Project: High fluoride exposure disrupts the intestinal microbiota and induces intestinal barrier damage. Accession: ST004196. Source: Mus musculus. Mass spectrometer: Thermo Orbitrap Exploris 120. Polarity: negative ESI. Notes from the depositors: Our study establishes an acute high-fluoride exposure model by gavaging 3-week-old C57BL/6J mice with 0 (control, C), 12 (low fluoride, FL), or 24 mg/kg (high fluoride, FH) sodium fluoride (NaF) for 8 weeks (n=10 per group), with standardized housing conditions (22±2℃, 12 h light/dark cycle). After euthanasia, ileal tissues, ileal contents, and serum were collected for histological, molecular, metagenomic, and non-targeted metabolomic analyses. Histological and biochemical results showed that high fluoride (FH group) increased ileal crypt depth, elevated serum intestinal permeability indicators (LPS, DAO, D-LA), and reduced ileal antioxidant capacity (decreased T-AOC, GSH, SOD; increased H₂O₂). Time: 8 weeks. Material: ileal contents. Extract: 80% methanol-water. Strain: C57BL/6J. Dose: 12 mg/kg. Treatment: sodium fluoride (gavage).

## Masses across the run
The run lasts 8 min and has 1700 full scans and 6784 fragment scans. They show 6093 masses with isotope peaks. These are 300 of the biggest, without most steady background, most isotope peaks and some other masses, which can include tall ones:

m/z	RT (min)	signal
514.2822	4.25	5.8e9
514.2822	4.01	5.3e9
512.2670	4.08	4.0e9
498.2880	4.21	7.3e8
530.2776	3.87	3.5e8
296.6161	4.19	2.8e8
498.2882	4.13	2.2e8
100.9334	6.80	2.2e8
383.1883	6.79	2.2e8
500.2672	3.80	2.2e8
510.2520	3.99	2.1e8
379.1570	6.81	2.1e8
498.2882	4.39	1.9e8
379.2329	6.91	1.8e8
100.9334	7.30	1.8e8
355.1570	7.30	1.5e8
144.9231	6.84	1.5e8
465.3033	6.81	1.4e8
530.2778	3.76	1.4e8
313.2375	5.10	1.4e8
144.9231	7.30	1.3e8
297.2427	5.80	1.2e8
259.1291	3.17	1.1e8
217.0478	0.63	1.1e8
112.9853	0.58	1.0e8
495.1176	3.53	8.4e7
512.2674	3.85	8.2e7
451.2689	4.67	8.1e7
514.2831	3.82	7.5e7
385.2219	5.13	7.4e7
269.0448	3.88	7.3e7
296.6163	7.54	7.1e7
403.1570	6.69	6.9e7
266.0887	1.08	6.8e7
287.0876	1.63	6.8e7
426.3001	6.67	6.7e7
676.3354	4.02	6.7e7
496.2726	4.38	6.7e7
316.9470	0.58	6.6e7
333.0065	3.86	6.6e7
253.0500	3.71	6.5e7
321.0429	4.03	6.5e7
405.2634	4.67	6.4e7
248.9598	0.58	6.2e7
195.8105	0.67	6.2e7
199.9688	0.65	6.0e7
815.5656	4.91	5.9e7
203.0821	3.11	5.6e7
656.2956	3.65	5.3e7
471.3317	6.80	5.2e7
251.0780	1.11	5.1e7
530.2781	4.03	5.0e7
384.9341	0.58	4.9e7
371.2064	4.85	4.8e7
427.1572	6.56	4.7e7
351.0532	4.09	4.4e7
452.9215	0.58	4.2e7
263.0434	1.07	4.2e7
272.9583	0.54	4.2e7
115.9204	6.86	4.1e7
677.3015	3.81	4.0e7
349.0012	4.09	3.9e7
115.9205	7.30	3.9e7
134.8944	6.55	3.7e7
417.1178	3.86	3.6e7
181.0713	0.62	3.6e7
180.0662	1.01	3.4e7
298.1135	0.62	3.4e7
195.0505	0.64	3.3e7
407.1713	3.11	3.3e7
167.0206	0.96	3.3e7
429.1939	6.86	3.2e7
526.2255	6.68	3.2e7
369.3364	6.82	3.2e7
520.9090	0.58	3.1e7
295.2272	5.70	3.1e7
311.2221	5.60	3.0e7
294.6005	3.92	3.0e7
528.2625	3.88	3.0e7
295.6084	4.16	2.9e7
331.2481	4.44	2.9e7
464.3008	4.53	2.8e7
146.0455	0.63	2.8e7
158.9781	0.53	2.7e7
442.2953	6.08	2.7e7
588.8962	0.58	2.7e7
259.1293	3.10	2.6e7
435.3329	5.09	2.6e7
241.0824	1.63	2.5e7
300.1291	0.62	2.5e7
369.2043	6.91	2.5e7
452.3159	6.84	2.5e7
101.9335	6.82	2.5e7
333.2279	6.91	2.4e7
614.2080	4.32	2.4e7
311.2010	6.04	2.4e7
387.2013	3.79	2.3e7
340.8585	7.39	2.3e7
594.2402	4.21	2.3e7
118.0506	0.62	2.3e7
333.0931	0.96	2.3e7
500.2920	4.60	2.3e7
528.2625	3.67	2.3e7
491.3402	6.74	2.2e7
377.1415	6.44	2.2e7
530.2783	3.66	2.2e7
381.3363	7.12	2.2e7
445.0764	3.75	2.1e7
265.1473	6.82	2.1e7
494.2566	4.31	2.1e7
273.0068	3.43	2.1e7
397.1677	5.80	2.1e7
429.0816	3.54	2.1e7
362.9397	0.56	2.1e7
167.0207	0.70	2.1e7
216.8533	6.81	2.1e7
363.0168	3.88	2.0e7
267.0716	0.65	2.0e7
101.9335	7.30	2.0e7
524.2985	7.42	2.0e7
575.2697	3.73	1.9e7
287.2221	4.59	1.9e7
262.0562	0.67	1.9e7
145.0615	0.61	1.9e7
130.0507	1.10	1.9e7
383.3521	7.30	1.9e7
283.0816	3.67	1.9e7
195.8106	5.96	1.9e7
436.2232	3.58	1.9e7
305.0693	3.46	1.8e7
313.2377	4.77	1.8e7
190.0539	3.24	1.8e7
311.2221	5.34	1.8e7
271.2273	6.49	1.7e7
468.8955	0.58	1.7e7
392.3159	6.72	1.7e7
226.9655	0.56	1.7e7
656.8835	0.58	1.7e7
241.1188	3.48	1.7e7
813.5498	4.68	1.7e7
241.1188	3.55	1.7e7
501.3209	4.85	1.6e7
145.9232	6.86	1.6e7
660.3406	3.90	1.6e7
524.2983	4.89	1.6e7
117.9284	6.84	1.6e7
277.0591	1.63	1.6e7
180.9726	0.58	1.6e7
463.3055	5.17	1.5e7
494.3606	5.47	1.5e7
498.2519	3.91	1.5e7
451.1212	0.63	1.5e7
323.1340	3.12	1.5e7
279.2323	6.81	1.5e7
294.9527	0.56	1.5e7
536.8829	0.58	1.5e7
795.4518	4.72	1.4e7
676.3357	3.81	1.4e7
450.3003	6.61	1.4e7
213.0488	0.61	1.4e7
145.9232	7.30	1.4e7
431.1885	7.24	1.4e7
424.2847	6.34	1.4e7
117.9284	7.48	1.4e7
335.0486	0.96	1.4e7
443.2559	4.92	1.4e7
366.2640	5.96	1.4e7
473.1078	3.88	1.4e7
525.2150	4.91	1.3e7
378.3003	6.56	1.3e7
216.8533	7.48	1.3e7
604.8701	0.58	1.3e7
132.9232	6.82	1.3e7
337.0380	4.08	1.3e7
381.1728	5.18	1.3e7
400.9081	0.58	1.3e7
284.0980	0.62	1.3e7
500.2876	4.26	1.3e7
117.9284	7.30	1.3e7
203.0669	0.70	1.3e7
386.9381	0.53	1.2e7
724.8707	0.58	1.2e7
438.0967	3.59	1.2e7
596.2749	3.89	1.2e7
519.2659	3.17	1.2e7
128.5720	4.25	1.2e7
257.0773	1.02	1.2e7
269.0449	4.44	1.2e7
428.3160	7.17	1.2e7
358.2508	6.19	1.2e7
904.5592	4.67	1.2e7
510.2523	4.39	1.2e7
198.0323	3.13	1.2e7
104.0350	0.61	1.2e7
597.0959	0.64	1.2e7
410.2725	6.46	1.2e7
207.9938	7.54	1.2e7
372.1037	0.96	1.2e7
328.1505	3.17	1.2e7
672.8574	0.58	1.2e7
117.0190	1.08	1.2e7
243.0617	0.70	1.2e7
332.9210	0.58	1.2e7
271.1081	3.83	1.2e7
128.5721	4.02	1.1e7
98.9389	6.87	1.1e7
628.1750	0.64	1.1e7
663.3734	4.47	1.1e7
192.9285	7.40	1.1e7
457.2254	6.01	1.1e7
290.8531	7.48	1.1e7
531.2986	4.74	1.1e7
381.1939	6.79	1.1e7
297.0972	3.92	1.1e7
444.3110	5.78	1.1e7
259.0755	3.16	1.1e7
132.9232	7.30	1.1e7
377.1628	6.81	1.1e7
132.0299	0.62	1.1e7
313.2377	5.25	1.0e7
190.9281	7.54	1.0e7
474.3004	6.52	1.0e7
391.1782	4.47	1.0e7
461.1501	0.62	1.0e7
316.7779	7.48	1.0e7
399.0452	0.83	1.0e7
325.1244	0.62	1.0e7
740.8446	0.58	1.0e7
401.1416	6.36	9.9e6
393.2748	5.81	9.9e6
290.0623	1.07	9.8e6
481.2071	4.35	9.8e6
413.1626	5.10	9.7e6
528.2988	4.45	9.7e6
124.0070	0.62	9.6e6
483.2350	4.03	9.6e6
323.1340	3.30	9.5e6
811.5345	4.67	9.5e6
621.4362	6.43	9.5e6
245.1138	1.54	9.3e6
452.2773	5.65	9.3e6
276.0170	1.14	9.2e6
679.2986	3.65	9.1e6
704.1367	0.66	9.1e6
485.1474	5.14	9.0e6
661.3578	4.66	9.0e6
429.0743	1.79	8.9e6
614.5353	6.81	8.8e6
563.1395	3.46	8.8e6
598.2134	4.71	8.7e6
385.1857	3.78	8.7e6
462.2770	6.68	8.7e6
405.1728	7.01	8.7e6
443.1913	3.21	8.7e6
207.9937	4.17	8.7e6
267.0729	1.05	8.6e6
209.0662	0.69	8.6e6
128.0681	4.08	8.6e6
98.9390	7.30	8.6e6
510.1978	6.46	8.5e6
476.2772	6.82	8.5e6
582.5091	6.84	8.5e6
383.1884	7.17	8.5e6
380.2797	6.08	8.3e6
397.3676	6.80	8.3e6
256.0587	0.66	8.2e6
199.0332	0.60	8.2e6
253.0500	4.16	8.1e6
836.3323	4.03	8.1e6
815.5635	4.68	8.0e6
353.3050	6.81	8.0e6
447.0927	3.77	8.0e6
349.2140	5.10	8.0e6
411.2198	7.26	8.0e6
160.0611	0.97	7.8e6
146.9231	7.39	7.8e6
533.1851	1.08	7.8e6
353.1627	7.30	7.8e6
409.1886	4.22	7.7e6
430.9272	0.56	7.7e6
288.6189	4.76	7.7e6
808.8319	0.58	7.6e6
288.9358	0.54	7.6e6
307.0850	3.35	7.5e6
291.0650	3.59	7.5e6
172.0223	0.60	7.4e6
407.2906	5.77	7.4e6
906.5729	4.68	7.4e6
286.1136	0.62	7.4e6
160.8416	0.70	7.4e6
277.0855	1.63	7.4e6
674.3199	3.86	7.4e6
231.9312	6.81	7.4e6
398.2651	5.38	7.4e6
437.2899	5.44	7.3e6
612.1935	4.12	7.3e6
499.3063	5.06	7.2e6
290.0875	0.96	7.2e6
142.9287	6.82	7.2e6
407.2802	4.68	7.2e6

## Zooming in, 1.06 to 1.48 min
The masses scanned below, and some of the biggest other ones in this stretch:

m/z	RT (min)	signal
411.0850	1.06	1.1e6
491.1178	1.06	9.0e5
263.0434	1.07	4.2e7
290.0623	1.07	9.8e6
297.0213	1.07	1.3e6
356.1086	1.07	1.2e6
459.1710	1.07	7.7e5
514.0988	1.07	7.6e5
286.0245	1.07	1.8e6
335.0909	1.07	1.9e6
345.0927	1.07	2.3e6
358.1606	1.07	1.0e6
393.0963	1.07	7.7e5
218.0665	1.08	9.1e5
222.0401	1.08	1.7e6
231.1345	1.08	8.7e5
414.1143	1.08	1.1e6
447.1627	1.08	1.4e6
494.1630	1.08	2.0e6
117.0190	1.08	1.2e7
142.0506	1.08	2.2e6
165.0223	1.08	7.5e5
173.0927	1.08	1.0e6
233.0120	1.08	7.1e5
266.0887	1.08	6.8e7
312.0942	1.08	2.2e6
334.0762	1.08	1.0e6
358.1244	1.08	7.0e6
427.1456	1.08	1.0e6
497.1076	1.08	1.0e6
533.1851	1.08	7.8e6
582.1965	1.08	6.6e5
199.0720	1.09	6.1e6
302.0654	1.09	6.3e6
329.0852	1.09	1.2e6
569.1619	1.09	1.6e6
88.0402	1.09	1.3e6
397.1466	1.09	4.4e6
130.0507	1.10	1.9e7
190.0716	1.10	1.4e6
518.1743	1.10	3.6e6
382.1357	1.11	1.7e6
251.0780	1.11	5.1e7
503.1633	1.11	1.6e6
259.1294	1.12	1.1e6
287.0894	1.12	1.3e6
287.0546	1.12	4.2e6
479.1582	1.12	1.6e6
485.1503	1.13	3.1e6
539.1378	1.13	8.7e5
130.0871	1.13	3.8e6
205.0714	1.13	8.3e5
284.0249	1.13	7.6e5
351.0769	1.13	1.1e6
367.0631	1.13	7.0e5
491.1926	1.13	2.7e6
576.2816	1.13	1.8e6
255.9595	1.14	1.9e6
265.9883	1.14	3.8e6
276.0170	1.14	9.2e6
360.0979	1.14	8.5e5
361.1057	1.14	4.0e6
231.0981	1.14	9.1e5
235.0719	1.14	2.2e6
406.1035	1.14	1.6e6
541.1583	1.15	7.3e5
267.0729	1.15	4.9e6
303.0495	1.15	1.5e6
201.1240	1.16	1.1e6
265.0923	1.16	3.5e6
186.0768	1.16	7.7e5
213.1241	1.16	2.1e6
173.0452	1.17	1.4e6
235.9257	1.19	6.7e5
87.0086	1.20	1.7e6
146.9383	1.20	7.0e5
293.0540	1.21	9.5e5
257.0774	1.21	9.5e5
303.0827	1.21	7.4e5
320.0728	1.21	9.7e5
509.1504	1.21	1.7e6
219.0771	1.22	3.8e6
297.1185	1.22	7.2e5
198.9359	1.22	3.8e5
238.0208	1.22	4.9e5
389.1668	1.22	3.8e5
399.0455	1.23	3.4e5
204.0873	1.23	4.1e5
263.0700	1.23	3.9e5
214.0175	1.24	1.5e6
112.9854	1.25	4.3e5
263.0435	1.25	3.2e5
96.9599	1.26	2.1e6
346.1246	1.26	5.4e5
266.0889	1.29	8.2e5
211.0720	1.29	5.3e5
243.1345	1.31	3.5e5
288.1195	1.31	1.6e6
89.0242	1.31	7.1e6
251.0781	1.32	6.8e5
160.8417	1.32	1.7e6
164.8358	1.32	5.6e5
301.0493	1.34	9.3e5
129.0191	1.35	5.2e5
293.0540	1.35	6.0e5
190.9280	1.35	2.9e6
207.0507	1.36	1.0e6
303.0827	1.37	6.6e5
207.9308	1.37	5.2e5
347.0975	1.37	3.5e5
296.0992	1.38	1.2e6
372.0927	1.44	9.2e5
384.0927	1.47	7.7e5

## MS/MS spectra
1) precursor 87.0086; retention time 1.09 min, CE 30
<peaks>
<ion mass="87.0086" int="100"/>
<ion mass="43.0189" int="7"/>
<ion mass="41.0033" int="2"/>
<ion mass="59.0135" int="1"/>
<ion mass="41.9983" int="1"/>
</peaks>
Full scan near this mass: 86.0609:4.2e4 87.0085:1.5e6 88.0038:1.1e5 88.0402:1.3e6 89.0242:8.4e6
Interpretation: Composition C3H3O3-; not identified further.
Assigned peaks: 41.0033 C2HO-; 43.0189 C2H3O-; 59.0135 C2H3O2-; 87.0086 precursor

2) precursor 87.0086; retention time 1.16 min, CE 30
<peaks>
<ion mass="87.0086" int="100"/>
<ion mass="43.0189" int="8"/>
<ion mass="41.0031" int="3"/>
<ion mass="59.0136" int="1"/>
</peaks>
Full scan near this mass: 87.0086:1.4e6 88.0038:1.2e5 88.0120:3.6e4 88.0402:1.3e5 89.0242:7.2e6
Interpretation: Composition C3H3O3-; not identified further.
Assigned peaks: 41.0031 C2HO-; 43.0189 C2H3O-; 59.0136 C2H3O2-; 87.0086 precursor

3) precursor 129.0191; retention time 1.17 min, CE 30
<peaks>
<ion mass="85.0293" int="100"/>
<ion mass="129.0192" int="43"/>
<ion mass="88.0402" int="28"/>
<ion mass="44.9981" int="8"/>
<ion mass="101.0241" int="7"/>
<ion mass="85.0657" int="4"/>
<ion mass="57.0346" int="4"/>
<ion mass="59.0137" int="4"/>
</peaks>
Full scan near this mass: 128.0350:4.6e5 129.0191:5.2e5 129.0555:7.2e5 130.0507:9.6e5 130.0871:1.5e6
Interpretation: Likely formula C5H6O4 ([M-H]-, ion C5H5O4-).
Chance of each structure for C5H6O4 [M-H]-: Citraconic acid, CC(=CC(=O)O)C(=O)O (0.33); 2-methyl-3,4-dioxobutanoic acid, CC(C(=O)O)C(=O)C=O (0.07); O=C1CCC(C(=O)O)O1 (0.04); 2,5-dioxopentanoic acid, O=CCCC(=O)C(=O)O (0.04); not listed (0.52)
Assigned peaks: 44.9981 CHO2-; 85.0293 C4H5O2-; 101.0241 C4H5O3-; 129.0192 precursor

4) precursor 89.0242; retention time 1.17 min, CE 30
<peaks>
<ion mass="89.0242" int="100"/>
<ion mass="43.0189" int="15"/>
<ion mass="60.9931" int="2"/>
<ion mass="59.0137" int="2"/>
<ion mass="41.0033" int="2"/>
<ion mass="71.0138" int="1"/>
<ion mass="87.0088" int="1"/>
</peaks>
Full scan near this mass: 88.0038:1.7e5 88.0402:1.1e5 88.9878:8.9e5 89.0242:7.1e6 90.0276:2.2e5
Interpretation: Composition C3H5O3-; not identified further. May be an in-source fragment.
Assigned peaks: 41.0033 C2HO-; 43.0189 C2H3O-; 59.0137 C2H3O2-; 60.9931 CHO3-; 71.0138 C3H3O2-; 89.0242 precursor

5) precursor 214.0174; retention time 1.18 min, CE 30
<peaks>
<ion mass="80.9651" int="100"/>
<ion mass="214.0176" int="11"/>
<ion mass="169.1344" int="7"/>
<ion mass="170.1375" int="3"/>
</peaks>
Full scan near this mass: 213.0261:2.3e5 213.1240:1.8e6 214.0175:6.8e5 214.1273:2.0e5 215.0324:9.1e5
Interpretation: Likely formula C8H9NO4S ([M-H]-, ion C8H8NO4S-).
Assigned peaks: 80.9651 HO3S-; 214.0176 precursor

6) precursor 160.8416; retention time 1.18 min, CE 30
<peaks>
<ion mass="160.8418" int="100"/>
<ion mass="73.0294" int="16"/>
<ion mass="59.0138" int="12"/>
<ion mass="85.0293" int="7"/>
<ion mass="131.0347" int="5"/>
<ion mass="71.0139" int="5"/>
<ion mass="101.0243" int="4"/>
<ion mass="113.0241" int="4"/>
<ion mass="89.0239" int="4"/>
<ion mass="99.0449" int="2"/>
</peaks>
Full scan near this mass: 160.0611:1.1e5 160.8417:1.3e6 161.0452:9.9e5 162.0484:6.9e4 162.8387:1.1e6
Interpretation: No formula scored well. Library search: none.

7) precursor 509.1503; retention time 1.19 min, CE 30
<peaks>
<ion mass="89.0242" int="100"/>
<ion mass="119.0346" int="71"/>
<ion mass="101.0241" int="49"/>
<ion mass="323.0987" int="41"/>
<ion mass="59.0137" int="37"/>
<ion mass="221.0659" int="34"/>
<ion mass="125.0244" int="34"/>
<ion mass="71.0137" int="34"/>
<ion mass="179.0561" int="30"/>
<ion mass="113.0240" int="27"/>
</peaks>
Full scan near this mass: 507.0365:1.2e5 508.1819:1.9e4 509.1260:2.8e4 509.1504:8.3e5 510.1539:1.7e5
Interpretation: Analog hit: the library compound | Cc1occc(=O)c1OC1OC(COC2OCC(O)(CO)C2O)C(O)C(O)C1O | [M+CH3COO]- | delta +30.0106 | +CH2O. 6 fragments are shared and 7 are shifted. Likely C18H26O13, observed as [M+CH3COO]-. Treat the relationship as a lead only.
Assigned peaks: 59.0137 C2H3O2-; 71.0137 C3H3O2-; 89.0242 C3H5O3-; 101.0241 C4H5O3-; 113.0240 C5H5O3-; 119.0346 C4H7O4-; 125.0244 C6H5O3-; 179.0561 C6H11O6-; 221.0659 C8H13O7-

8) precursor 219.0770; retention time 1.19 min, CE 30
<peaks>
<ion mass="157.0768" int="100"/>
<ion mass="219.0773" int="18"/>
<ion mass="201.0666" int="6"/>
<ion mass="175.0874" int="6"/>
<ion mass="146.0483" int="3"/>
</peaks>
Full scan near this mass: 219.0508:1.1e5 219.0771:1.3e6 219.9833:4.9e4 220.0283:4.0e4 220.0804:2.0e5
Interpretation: Likely formula C11H12N2O3 ([M-H]-, ion C11H11N2O3-).
Chance of each structure for C11H12N2O3 [M-H]-: O=C(O)C1CC2(O)c3ccccc3NC2N1 (0.30); Oxindolylalanine, NC(CC1C(=O)Nc2ccccc21)C(=O)O (0.20); O=C(O)C1CC2c3ccccc3NOC2N1 (0.06); not listed (0.44)
Assigned peaks: 157.0768 C10H9N2-; 175.0874 C10H11N2O-; 201.0666 C11H9N2O2-; 219.0773 precursor

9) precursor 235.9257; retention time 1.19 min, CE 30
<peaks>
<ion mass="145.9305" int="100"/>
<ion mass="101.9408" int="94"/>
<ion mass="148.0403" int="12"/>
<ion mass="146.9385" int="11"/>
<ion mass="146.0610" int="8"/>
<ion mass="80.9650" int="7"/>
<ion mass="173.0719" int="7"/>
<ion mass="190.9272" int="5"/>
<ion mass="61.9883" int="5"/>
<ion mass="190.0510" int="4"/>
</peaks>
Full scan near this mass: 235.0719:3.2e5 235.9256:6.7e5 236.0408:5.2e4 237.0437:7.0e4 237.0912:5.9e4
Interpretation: Likely inorganic or metal-containing ion. This scan alone may not settle the call.

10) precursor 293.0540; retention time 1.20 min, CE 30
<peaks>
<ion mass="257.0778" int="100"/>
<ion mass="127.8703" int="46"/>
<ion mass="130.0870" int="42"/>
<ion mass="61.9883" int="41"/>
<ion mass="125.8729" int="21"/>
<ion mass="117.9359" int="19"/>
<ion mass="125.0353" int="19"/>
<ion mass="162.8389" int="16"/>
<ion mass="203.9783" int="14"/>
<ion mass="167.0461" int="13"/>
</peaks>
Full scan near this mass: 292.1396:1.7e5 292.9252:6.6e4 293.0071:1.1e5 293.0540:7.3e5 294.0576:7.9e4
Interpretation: Composition C10H14ClN2O6-; not identified further. Class: Pyrimidine nucleosides.
Assigned peaks: 125.0353 C5H5N2O2-; 130.0870 C6H12NO2-; 167.0461 C7H7N2O3-; 257.0778 C10H13N2O6-

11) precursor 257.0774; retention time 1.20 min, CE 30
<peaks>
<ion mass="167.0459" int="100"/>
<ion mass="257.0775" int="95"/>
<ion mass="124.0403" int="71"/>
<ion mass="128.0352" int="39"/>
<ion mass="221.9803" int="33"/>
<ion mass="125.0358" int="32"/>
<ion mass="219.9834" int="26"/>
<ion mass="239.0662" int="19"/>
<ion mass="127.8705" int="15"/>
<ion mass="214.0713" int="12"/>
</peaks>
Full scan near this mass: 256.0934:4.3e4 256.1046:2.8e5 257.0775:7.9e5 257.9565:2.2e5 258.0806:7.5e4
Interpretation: Comes out with scan 10, and together they fit one molecule, C10H14N2O6, as [M+Cl]- there and [M-H]- here. The ion is then C10H13N2O6-.
Assigned peaks: 124.0403 C6H6NO2-; 125.0358 C5H5N2O2-; 128.0352 C5H6NO3-; 167.0459 C7H7N2O3-; 214.0713 C9H12NO5-; 239.0662 C10H11N2O5-; 257.0775 precursor

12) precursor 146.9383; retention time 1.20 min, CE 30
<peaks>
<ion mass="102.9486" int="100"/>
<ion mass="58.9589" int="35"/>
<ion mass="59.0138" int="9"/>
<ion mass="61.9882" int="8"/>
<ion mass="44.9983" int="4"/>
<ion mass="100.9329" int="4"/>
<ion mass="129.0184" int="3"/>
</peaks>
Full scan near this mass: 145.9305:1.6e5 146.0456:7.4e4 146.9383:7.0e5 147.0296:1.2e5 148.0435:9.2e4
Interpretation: Reads as iron adduct ion (FeC2H3O4-).

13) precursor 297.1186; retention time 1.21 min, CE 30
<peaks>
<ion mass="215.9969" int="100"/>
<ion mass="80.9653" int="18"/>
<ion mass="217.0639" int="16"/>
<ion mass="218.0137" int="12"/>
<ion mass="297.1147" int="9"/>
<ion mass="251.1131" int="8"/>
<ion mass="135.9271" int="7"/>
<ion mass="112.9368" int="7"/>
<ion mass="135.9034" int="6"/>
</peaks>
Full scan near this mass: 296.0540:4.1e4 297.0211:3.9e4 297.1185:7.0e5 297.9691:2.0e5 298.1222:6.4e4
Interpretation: Composition C11H21O9-; not identified further. This scan alone may not settle the call. Some main peaks are unassigned, so the spectrum may be mixed.

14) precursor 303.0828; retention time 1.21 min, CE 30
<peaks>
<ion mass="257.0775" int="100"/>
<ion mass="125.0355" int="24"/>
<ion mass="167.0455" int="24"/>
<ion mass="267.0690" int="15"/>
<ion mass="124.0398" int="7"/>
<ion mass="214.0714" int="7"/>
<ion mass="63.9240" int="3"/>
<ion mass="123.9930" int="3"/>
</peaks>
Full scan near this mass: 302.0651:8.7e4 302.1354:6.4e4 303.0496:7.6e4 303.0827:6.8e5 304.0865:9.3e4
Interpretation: Appears at about the same time as scan 10, and together they fit one molecule, C10H14N2O6, as [M+Cl]- there and [M+HCOO]- here. 5-Methyluridine, C10H14N2O6, [M+HCOO]-, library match (level 2). SMILES Cc1cn(C2OC(CO)C(O)C2O)c(=O)[nH]c1=O. Class: Nucleosides, nucleotides, and analogues > Pyrimidine nucleosides.
Assigned peaks: 124.0398 C6H6NO2-; 125.0355 C5H5N2O2- (piece *n1cc(C)c(=O)[nH]c1=O); 167.0455 C7H7N2O3-; 214.0714 C9H12NO5-; 257.0775 C10H13N2O6-

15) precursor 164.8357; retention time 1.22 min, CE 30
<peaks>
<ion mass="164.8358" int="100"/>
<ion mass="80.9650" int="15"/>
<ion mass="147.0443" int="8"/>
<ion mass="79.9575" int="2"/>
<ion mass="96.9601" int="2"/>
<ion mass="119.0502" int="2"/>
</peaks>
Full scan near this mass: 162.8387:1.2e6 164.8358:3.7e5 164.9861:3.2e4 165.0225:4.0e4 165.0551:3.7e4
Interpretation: Likely inorganic or metal-containing ion.

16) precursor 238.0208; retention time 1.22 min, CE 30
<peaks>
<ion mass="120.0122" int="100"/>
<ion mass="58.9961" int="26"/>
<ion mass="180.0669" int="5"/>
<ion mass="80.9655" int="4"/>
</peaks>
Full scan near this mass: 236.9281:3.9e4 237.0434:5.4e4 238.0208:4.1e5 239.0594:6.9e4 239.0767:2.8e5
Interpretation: Likely formula C7H13NO4S2 ([M-H]-, ion C7H12NO4S2-). Class: Carboxylic acids and derivatives.
Chance of each structure for C7H13NO4S2 [M-H]-: CSC(CC(=O)O)SCC(N)C(=O)O (in silico) (0.13); NC(CSCSCCC(=O)O)C(=O)O (in silico) (0.06); COC(=O)CCSSCC(N)C(=O)O (in silico) (0.03); not listed (0.78)
Assigned peaks: 58.9961 C2H3S-; 80.9655 HO3S-; 120.0122 C3H6NO2S-

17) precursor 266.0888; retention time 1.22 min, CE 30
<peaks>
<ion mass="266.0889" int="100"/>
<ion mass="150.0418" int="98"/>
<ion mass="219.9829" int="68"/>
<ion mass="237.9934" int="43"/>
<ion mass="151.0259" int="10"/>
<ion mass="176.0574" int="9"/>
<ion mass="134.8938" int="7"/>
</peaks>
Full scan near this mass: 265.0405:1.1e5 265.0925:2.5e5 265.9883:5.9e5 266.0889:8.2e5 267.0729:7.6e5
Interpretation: Composition C10H12N5O4-; not identified further.

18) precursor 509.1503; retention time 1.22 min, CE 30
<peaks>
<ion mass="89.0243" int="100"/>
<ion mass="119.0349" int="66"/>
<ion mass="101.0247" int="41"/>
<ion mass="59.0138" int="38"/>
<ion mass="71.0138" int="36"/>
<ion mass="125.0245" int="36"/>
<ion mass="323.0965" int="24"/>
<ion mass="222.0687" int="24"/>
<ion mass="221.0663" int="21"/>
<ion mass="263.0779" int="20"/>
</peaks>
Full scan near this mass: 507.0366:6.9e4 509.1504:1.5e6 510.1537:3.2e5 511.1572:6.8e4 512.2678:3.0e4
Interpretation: Composition C20H29O15-; not identified further.
Assigned peaks: 59.0138 C2H3O2-; 71.0138 C3H3O2-; 89.0243 C3H5O3-; 101.0247 C4H5O3-; 119.0349 C4H7O4-; 125.0245 C6H5O3-; 221.0663 C8H13O7-; 222.0687 C15H10O2-•

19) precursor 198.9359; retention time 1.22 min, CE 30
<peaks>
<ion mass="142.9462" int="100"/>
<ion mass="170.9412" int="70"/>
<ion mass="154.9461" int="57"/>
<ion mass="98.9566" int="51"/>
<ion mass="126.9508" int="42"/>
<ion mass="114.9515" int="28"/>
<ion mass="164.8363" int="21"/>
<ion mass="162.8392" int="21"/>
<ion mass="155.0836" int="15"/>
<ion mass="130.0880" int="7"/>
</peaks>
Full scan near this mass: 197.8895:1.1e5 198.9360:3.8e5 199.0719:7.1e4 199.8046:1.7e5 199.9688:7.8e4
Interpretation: Likely inorganic or metal-containing ion.

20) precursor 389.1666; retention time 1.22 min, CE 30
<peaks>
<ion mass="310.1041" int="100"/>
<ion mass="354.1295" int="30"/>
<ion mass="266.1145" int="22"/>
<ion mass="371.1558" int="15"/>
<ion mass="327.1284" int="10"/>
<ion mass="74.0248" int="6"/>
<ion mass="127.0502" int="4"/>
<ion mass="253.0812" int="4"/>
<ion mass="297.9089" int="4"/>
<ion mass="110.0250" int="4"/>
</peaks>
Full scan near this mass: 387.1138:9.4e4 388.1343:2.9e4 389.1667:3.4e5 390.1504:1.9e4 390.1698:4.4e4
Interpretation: Likely formula C15H26N4O8 ([M-H]-, ion C15H25N4O8-). Class: Polypeptides.
Assigned peaks: 74.0248 C2H4NO2-; 127.0502 C5H7N2O2-; 266.1145 C12H16N3O4-; 310.1041 C13H16N3O6-; 354.1295 C15H20N3O7-; 371.1558 C15H23N4O7-

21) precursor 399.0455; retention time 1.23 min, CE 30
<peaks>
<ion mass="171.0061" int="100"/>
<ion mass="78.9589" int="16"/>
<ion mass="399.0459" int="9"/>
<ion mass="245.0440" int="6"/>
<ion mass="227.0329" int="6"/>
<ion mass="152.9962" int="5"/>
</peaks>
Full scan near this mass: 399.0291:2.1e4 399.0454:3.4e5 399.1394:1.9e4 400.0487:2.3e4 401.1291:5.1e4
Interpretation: [M-H]- of C9H22O13P2; best candidate, uncertain: bis(glycerophospho)glycerol, O=P(O)(OCC(O)CO)OCC(O)COP(=O)(O)OCC(O)CO.
Chance of each structure for C9H22O13P2 [M-H]-: bis(glycerophospho)glycerol, O=P(O)(OCC(O)CO)OCC(O)COP(=O)(O)OCC(O)CO (0.64); O=P(O)(OCC(O)CO)OP(=O)(OCC(O)CO)OCC(O)CO (0.03); not listed (0.33)
Assigned peaks: 78.9589 O3P-; 152.9962 C3H6O5P-; 171.0061 C3H8O6P-; 227.0329 C6H12O7P-; 399.0459 precursor

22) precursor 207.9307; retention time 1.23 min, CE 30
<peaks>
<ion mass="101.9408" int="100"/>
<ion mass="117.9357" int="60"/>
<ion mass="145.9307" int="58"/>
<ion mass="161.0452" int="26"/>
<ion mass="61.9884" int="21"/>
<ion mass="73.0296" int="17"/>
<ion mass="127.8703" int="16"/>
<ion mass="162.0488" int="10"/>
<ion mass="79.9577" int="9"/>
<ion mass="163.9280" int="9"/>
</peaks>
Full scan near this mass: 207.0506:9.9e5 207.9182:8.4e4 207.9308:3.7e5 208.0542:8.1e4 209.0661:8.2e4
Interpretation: Likely inorganic or metal-containing ion.

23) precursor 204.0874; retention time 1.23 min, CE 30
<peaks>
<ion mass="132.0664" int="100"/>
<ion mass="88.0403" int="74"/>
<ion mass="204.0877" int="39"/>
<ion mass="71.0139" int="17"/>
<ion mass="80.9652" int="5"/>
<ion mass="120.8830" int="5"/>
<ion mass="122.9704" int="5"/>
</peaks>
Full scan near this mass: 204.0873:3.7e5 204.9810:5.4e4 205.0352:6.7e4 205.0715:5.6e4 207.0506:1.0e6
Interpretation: Composition C8H14NO5-; not identified further.
Assigned peaks: 71.0139 C3H3O2-; 88.0403 C3H6NO2-; 132.0664 C5H10NO3-; 204.0877 precursor

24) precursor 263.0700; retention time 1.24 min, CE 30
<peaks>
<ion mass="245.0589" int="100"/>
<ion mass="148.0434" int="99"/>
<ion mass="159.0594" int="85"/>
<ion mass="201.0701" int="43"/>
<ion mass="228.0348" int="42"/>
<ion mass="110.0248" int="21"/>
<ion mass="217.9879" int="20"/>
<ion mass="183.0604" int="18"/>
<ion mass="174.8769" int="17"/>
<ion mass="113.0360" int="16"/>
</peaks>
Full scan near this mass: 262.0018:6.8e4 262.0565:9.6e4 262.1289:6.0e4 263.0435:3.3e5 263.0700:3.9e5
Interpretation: Likely formula C9H16N2O5S ([M-H]-, ion C9H15N2O5S-). Class: Carboxylic acids and derivatives.
Chance of each structure for C9H16N2O5S [M-H]-: Asp-Met, CSCCC(NC(=O)C(N)CC(=O)O)C(=O)O (0.48); not listed (0.52)
Assigned peaks: 110.0248 C5H4NO2-; 113.0360 C4H5N2O2-; 148.0434 C5H10NO2S-; 159.0594 C6H11N2OS-; 201.0701 C8H13N2O2S-; 245.0589 C9H13N2O4S-

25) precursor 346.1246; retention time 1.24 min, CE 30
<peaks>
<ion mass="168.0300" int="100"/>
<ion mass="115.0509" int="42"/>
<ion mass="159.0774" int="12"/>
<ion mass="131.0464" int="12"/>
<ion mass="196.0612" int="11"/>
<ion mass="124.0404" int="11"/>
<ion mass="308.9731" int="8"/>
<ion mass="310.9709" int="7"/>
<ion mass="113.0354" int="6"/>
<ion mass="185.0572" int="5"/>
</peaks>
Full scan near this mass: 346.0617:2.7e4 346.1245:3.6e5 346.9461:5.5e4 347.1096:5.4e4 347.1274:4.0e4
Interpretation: Likely formula C13H21N3O8 ([M-H]-, ion C13H20N3O8-).
Chance of each structure for C13H21N3O8 [M-H]-: CC(=O)NC(C(=O)NC(CC(=O)O)C(=O)NC(C)C(=O)O)C(C)O (in silico) (0.20); not listed (0.80)
Assigned peaks: 113.0354 C4H5N2O2-; 115.0509 C4H7N2O2-; 124.0404 C6H6NO2-; 131.0464 C4H7N2O3-; 159.0774 C6H11N2O3-; 168.0300 C7H6NO4-; 185.0572 C7H9N2O4-; 196.0612 C9H10NO4-

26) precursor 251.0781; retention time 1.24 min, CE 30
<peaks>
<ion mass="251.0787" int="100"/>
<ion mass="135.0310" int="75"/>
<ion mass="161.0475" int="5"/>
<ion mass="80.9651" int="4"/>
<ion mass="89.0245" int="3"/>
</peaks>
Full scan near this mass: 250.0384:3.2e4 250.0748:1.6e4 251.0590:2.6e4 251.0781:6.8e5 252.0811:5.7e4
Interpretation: [M-H]- of C10H12N4O4; best candidate, uncertain: Deoxyinosine, O=c1[nH]cnc2c1ncn2C1CC(O)C(CO)O1. Class: Purine nucleosides.
Chance of each structure for C10H12N4O4 [M-H]-: Deoxyinosine, O=c1[nH]cnc2c1ncn2C1CC(O)C(CO)O1 (0.61); 1-[4-hydroxy-5-(hydroxymethyl)oxolan-2-yl]-7H-purin-6-one, O=c1c2[nH]cnc2ncn1C1CC(O)C(CO)O1 (0.03); not listed (0.36)
Assigned peaks: 135.0310 C5H3N4O-; 251.0787 precursor

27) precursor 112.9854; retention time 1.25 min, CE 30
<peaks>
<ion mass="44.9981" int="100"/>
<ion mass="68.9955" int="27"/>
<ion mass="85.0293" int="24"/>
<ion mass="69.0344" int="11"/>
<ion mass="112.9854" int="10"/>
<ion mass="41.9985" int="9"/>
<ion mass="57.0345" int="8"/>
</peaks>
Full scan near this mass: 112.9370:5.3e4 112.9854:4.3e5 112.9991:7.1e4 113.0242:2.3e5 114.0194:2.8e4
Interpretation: Likely formula C2HF3O2 ([M-H]-, ion C2F3O2-). Some main peaks are unassigned, so the spectrum may be mixed.

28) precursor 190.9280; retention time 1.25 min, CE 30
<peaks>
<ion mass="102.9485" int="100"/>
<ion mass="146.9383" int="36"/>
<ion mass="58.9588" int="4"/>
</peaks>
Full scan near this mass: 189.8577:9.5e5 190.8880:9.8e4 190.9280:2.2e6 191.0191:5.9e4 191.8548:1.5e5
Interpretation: Likely inorganic or metal-containing ion.

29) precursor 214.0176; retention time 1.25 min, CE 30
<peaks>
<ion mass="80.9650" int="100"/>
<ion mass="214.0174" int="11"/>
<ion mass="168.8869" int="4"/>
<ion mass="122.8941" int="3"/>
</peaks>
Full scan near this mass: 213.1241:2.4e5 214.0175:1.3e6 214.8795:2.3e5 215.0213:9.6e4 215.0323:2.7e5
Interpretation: Likely formula C8H9NO4S ([M-H]-, ion C8H8NO4S-).
Assigned peaks: 80.9650 HO3S-; 214.0174 precursor

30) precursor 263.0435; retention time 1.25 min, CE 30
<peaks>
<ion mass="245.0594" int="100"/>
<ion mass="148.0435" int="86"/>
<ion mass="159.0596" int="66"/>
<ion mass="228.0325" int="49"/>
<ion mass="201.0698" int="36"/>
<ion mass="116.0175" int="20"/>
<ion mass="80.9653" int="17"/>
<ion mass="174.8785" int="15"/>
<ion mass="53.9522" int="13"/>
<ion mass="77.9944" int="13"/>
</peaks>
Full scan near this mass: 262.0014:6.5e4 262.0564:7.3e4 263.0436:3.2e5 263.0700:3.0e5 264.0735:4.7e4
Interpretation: Composition C9H12ClN2O5-; not identified further. This scan alone may not settle the call. Some main peaks are unassigned, so the spectrum may be mixed.

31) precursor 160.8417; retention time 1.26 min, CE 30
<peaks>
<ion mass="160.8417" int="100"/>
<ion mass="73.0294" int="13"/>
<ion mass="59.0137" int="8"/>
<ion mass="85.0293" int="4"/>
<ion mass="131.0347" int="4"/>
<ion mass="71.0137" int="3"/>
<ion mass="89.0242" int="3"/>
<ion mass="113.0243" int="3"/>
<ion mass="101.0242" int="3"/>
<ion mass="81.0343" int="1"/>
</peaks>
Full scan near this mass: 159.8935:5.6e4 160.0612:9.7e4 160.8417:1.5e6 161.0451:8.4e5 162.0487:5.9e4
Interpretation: No formula scored well. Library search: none.

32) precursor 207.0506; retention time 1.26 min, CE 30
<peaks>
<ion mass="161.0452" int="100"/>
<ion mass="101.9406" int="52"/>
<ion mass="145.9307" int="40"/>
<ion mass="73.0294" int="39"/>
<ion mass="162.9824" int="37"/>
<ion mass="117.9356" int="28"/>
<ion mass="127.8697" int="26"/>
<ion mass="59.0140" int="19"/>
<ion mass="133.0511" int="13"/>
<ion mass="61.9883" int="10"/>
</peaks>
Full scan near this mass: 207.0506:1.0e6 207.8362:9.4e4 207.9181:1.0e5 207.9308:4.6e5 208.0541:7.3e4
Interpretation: Composition C7H11O7-; not identified further. This scan alone may not settle the call.

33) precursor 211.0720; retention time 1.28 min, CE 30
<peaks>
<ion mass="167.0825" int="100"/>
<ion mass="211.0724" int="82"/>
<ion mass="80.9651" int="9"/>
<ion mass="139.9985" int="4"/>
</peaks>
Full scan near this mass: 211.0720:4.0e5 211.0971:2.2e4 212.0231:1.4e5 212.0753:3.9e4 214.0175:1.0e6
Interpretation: Likely formula C9H12N2O4 ([M-H]-, ion C9H11N2O4-).
Assigned peaks: 167.0825 C8H11N2O2-; 211.0724 precursor

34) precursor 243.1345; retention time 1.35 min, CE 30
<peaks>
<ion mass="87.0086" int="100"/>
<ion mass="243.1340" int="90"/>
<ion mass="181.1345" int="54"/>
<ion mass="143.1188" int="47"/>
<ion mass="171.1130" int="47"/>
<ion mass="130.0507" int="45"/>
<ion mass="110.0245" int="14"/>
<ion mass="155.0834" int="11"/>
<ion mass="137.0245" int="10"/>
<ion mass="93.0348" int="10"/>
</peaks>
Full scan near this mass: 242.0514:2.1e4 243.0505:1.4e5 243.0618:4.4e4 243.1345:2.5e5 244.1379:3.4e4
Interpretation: Likely formula C11H20N2O4 ([M-H]-, ion C11H19N2O4-). Class: Carboxylic acids and derivatives.
Chance of each structure for C11H20N2O4 [M-H]-: CC(C)CC(N)C(=O)N1CC(O)CC1C(=O)O (0.30); isoleucyl-hydroxyproline, CCC(C)C(N)C(=O)N1CC(O)CC1C(=O)O (0.24); not listed (0.46)
Assigned peaks: 87.0086 C3H3O3-; 93.0348 C6H5O-; 110.0245 C5H4NO2-; 130.0507 C5H8NO3-; 143.1188 C7H15N2O-; 171.1130 C8H15N2O2-; 181.1345 C10H17N2O-; 243.1340 precursor

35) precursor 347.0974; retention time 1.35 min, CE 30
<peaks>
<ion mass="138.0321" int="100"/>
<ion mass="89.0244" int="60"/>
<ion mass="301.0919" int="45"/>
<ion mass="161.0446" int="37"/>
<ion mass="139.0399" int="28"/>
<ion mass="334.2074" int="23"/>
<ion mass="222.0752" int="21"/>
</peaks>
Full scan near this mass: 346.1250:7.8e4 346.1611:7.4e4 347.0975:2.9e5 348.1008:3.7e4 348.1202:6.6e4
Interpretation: Composition C14H19O10-; not identified further.
Assigned peaks: 89.0244 C3H5O3-; 138.0321 C7H6O3-•; 139.0399 C7H7O3-; 161.0446 C6H9O5-; 301.0919 C13H17O8-

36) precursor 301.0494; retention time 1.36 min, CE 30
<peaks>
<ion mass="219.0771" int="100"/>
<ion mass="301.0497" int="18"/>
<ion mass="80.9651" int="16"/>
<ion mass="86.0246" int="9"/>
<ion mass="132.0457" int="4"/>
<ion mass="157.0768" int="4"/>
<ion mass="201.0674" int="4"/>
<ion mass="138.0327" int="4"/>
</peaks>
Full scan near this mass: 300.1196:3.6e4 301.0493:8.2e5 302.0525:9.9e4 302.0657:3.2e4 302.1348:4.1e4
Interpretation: Best ion formula, uncertain: C11H13N2O6S-.
Assigned peaks: 80.9651 HO3S-; 86.0246 C3H4NO2-; 132.0457 C8H6NO-; 157.0768 C10H9N2-; 219.0771 C11H11N2O3-; 301.0497 precursor

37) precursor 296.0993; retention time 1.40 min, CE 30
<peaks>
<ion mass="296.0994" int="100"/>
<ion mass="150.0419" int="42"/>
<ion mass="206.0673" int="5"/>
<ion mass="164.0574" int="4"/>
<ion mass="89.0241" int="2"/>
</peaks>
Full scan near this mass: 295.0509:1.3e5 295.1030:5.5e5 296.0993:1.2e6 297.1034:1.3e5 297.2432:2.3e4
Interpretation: Likely formula C11H15N5O5 ([M-H]-, ion C11H14N5O5-). Class: Purine nucleosides.
Assigned peaks: 150.0419 C5H4N5O-; 164.0574 C6H6N5O-; 206.0673 C8H8N5O2-; 296.0994 precursor

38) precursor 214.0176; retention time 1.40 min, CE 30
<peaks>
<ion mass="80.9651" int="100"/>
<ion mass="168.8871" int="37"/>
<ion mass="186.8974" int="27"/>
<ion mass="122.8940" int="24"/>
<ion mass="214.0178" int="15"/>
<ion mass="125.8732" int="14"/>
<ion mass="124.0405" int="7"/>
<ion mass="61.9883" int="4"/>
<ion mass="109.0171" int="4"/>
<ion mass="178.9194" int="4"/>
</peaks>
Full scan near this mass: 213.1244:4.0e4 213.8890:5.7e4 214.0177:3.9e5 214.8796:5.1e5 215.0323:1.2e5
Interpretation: Likely formula C8H9NO4S ([M-H]-, ion C8H8NO4S-).

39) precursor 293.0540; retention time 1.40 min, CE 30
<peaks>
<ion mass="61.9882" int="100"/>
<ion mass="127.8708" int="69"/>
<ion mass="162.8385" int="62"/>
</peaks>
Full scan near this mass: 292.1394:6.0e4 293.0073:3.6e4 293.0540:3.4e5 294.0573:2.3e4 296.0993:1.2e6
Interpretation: Composition C10H14ClN2O6-; not identified further. This scan alone may not settle the call.

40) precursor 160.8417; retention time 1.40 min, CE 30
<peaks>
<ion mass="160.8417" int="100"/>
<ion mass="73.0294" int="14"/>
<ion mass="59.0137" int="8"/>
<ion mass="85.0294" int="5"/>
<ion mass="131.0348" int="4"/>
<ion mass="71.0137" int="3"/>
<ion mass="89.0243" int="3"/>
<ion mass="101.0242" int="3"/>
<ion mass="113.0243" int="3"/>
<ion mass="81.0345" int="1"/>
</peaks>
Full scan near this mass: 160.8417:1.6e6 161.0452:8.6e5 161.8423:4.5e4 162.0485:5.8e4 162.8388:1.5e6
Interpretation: No formula scored well. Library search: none.

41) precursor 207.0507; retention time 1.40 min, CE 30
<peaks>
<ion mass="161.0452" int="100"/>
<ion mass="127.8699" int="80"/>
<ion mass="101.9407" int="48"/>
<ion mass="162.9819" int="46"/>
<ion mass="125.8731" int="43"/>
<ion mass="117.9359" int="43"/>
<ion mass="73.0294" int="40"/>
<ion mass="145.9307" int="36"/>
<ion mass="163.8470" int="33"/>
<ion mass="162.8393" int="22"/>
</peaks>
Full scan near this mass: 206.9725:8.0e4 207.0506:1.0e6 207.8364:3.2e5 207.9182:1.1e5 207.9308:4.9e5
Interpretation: Composition C7H11O7-; not identified further. Some main peaks are unassigned, so the spectrum may be mixed.

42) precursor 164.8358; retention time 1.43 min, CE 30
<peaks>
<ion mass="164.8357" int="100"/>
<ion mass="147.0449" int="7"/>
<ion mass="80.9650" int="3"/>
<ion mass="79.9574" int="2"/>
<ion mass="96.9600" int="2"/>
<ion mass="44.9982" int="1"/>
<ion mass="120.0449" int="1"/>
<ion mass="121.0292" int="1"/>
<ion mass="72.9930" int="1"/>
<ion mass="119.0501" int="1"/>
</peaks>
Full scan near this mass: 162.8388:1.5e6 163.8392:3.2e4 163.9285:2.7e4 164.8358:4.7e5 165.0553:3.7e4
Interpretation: No formula scored well. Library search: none.

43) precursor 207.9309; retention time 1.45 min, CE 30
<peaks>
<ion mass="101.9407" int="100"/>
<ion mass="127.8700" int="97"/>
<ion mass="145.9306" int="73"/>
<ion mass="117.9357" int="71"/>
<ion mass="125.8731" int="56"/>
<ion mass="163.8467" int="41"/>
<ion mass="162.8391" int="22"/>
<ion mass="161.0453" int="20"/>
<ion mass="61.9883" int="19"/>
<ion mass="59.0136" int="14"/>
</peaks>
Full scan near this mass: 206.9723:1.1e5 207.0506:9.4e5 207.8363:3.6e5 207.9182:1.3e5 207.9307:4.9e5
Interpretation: Likely inorganic or metal-containing ion. The spectrum may be mixed.

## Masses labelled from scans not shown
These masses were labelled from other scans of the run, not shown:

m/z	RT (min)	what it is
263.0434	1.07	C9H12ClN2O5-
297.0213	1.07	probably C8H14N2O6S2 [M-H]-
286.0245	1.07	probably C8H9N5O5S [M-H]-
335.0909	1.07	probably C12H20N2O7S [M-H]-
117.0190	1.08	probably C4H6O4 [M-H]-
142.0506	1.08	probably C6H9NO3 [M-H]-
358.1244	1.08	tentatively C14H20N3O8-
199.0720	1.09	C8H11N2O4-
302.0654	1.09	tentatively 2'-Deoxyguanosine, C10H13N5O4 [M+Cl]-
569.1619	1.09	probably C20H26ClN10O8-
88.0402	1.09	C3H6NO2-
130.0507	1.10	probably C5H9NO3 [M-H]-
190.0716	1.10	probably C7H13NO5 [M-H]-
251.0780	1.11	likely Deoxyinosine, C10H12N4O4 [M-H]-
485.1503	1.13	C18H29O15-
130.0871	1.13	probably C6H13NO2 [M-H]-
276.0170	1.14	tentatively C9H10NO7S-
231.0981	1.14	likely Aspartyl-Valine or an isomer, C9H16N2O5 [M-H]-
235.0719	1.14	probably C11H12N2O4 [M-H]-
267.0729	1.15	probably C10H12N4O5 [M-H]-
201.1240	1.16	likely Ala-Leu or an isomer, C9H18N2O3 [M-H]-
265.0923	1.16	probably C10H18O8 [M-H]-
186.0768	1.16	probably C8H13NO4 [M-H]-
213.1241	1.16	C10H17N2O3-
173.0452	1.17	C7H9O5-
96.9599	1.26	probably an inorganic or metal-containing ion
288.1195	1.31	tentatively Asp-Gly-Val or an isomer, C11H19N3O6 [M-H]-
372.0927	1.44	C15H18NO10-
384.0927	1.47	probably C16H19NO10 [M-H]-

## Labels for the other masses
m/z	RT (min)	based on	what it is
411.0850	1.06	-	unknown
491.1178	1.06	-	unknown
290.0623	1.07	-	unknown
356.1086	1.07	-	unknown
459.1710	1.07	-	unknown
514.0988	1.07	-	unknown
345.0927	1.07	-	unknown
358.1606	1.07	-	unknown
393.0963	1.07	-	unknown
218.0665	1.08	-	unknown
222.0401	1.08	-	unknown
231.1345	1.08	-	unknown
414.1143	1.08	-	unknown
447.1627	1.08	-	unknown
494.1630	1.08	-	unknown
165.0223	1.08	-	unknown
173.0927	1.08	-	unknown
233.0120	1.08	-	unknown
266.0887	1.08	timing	probably [M-H]- of the molecule that gives 302.0654 (tentatively 2'-Deoxyguanosine)
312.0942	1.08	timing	probably [M+HCOO]- of the molecule that gives 302.0654 (tentatively 2'-Deoxyguanosine)
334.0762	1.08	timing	probably [M-H+HCOONa]- of the molecule that gives 302.0654 (tentatively 2'-Deoxyguanosine)
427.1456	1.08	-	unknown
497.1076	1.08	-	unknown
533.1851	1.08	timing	probably [2M-H]- of the molecule that gives 302.0654 (tentatively 2'-Deoxyguanosine)
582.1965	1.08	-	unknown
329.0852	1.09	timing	probably [M+NO3]- of the molecule that gives 302.0654 (tentatively 2'-Deoxyguanosine)
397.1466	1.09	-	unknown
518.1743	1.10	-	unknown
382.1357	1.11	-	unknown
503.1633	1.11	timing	probably [2M-H]- of the molecule that gives 251.0780 (likely Deoxyinosine)
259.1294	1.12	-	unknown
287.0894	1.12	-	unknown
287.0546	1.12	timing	probably [M+Cl]- of the molecule that gives 251.0780 (likely Deoxyinosine)
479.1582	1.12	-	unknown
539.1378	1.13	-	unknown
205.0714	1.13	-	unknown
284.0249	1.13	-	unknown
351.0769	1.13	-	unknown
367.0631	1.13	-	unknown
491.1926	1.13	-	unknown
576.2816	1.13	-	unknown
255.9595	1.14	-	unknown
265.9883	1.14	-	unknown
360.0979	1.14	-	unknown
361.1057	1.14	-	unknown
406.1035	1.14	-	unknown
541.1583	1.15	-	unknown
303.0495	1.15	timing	probably [M+Cl]- of the molecule that gives 267.0729 (C10H12N4O5)
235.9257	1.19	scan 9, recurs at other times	probably an inorganic or metal-containing ion (perhaps background, or a peak's tail)
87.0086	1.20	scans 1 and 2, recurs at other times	C3H3O3- (perhaps background, or a peak's tail)
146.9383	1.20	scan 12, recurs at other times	probably an iron adduct ion (perhaps background, or a peak's tail)
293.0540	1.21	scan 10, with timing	probably [M+Cl]- of the molecule that gives 303.0827 (putatively 5-Methyluridine)
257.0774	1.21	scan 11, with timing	probably [M-H]- of the molecule that gives 303.0827 (putatively 5-Methyluridine)
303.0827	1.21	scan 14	putatively 5-Methyluridine, C10H14N2O6 [M+HCOO]-
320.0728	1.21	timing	probably [M+NO3]- of the molecule that gives 303.0827 (putatively 5-Methyluridine)
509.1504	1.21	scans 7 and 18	probably C18H26O13 [M+CH3COO]-
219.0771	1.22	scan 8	probably C11H12N2O3 [M-H]-
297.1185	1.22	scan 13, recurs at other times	probably C11H21O9- (the spectrum may be mixed) (perhaps background, or a peak's tail)
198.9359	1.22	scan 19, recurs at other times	probably an inorganic or metal-containing ion (perhaps background, or a peak's tail)
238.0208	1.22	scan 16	probably C7H13NO4S2 [M-H]-
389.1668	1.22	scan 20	probably C15H26N4O8 [M-H]-
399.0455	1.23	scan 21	tentatively bis(glycerophospho)glycerol, C9H22O13P2 [M-H]-
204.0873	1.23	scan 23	C8H14NO5-
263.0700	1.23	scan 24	probably C9H16N2O5S [M-H]-
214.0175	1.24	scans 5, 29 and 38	probably C8H9NO4S [M-H]-
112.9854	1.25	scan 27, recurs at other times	probably C2HF3O2 [M-H]- (the spectrum may be mixed) (perhaps background, or a peak's tail)
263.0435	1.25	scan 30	probably C9H12ClN2O5- (the spectrum may be mixed)
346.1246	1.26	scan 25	probably C13H21N3O8 [M-H]-
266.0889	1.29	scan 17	probably C10H12N5O4-
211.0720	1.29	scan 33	probably C9H12N2O4 [M-H]-
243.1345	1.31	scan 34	probably C11H20N2O4 [M-H]-
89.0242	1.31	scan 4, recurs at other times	C3H5O3- (perhaps background, or a peak's tail)
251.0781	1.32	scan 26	tentatively Deoxyinosine, C10H12N4O4 [M-H]-
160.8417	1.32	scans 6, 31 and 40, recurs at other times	unknown (perhaps background, or a peak's tail)
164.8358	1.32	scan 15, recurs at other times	probably an inorganic or metal-containing ion (perhaps background, or a peak's tail)
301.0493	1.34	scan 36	tentatively C11H13N2O6S-
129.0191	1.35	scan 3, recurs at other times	probably C5H6O4 [M-H]- (perhaps background, or a peak's tail)
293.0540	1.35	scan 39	probably C10H14ClN2O6-
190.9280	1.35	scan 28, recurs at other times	probably an inorganic or metal-containing ion (perhaps background, or a peak's tail)
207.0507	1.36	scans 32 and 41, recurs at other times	probably C7H11O7- (perhaps background, or a peak's tail)
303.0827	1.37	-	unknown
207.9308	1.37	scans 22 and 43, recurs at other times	probably an inorganic or metal-containing ion (perhaps background, or a peak's tail)
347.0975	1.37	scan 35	C14H19O10-
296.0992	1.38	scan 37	probably C11H15N5O5 [M-H]-

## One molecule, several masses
- At 1.09 min, 6 masses probably come from one molecule, tentatively 2'-Deoxyguanosine (C10H13N5O4): 302.0654 [M+Cl]-, 266.0887 [M-H]-, 312.0942 [M+HCOO]-, 329.0852 [M+NO3]-, 334.0762 [M-H+HCOONa]- and 533.1851 [2M-H]-.
- At 1.11 min, 3 masses probably come from one molecule, likely Deoxyinosine (C10H12N4O4): 251.0780 [M-H]-, 287.0546 [M+Cl]- and 503.1633 [2M-H]-.
- At 1.15 min, 2 masses probably come from one molecule, C10H12N4O5: 267.0729 [M-H]- and 303.0495 [M+Cl]-.
- At 1.21 min, 4 masses probably come from one molecule, putatively 5-Methyluridine (C10H14N2O6): 303.0827 [M+HCOO]-, 257.0774 [M-H]-, 293.0540 [M+Cl]- and 320.0728 [M+NO3]-.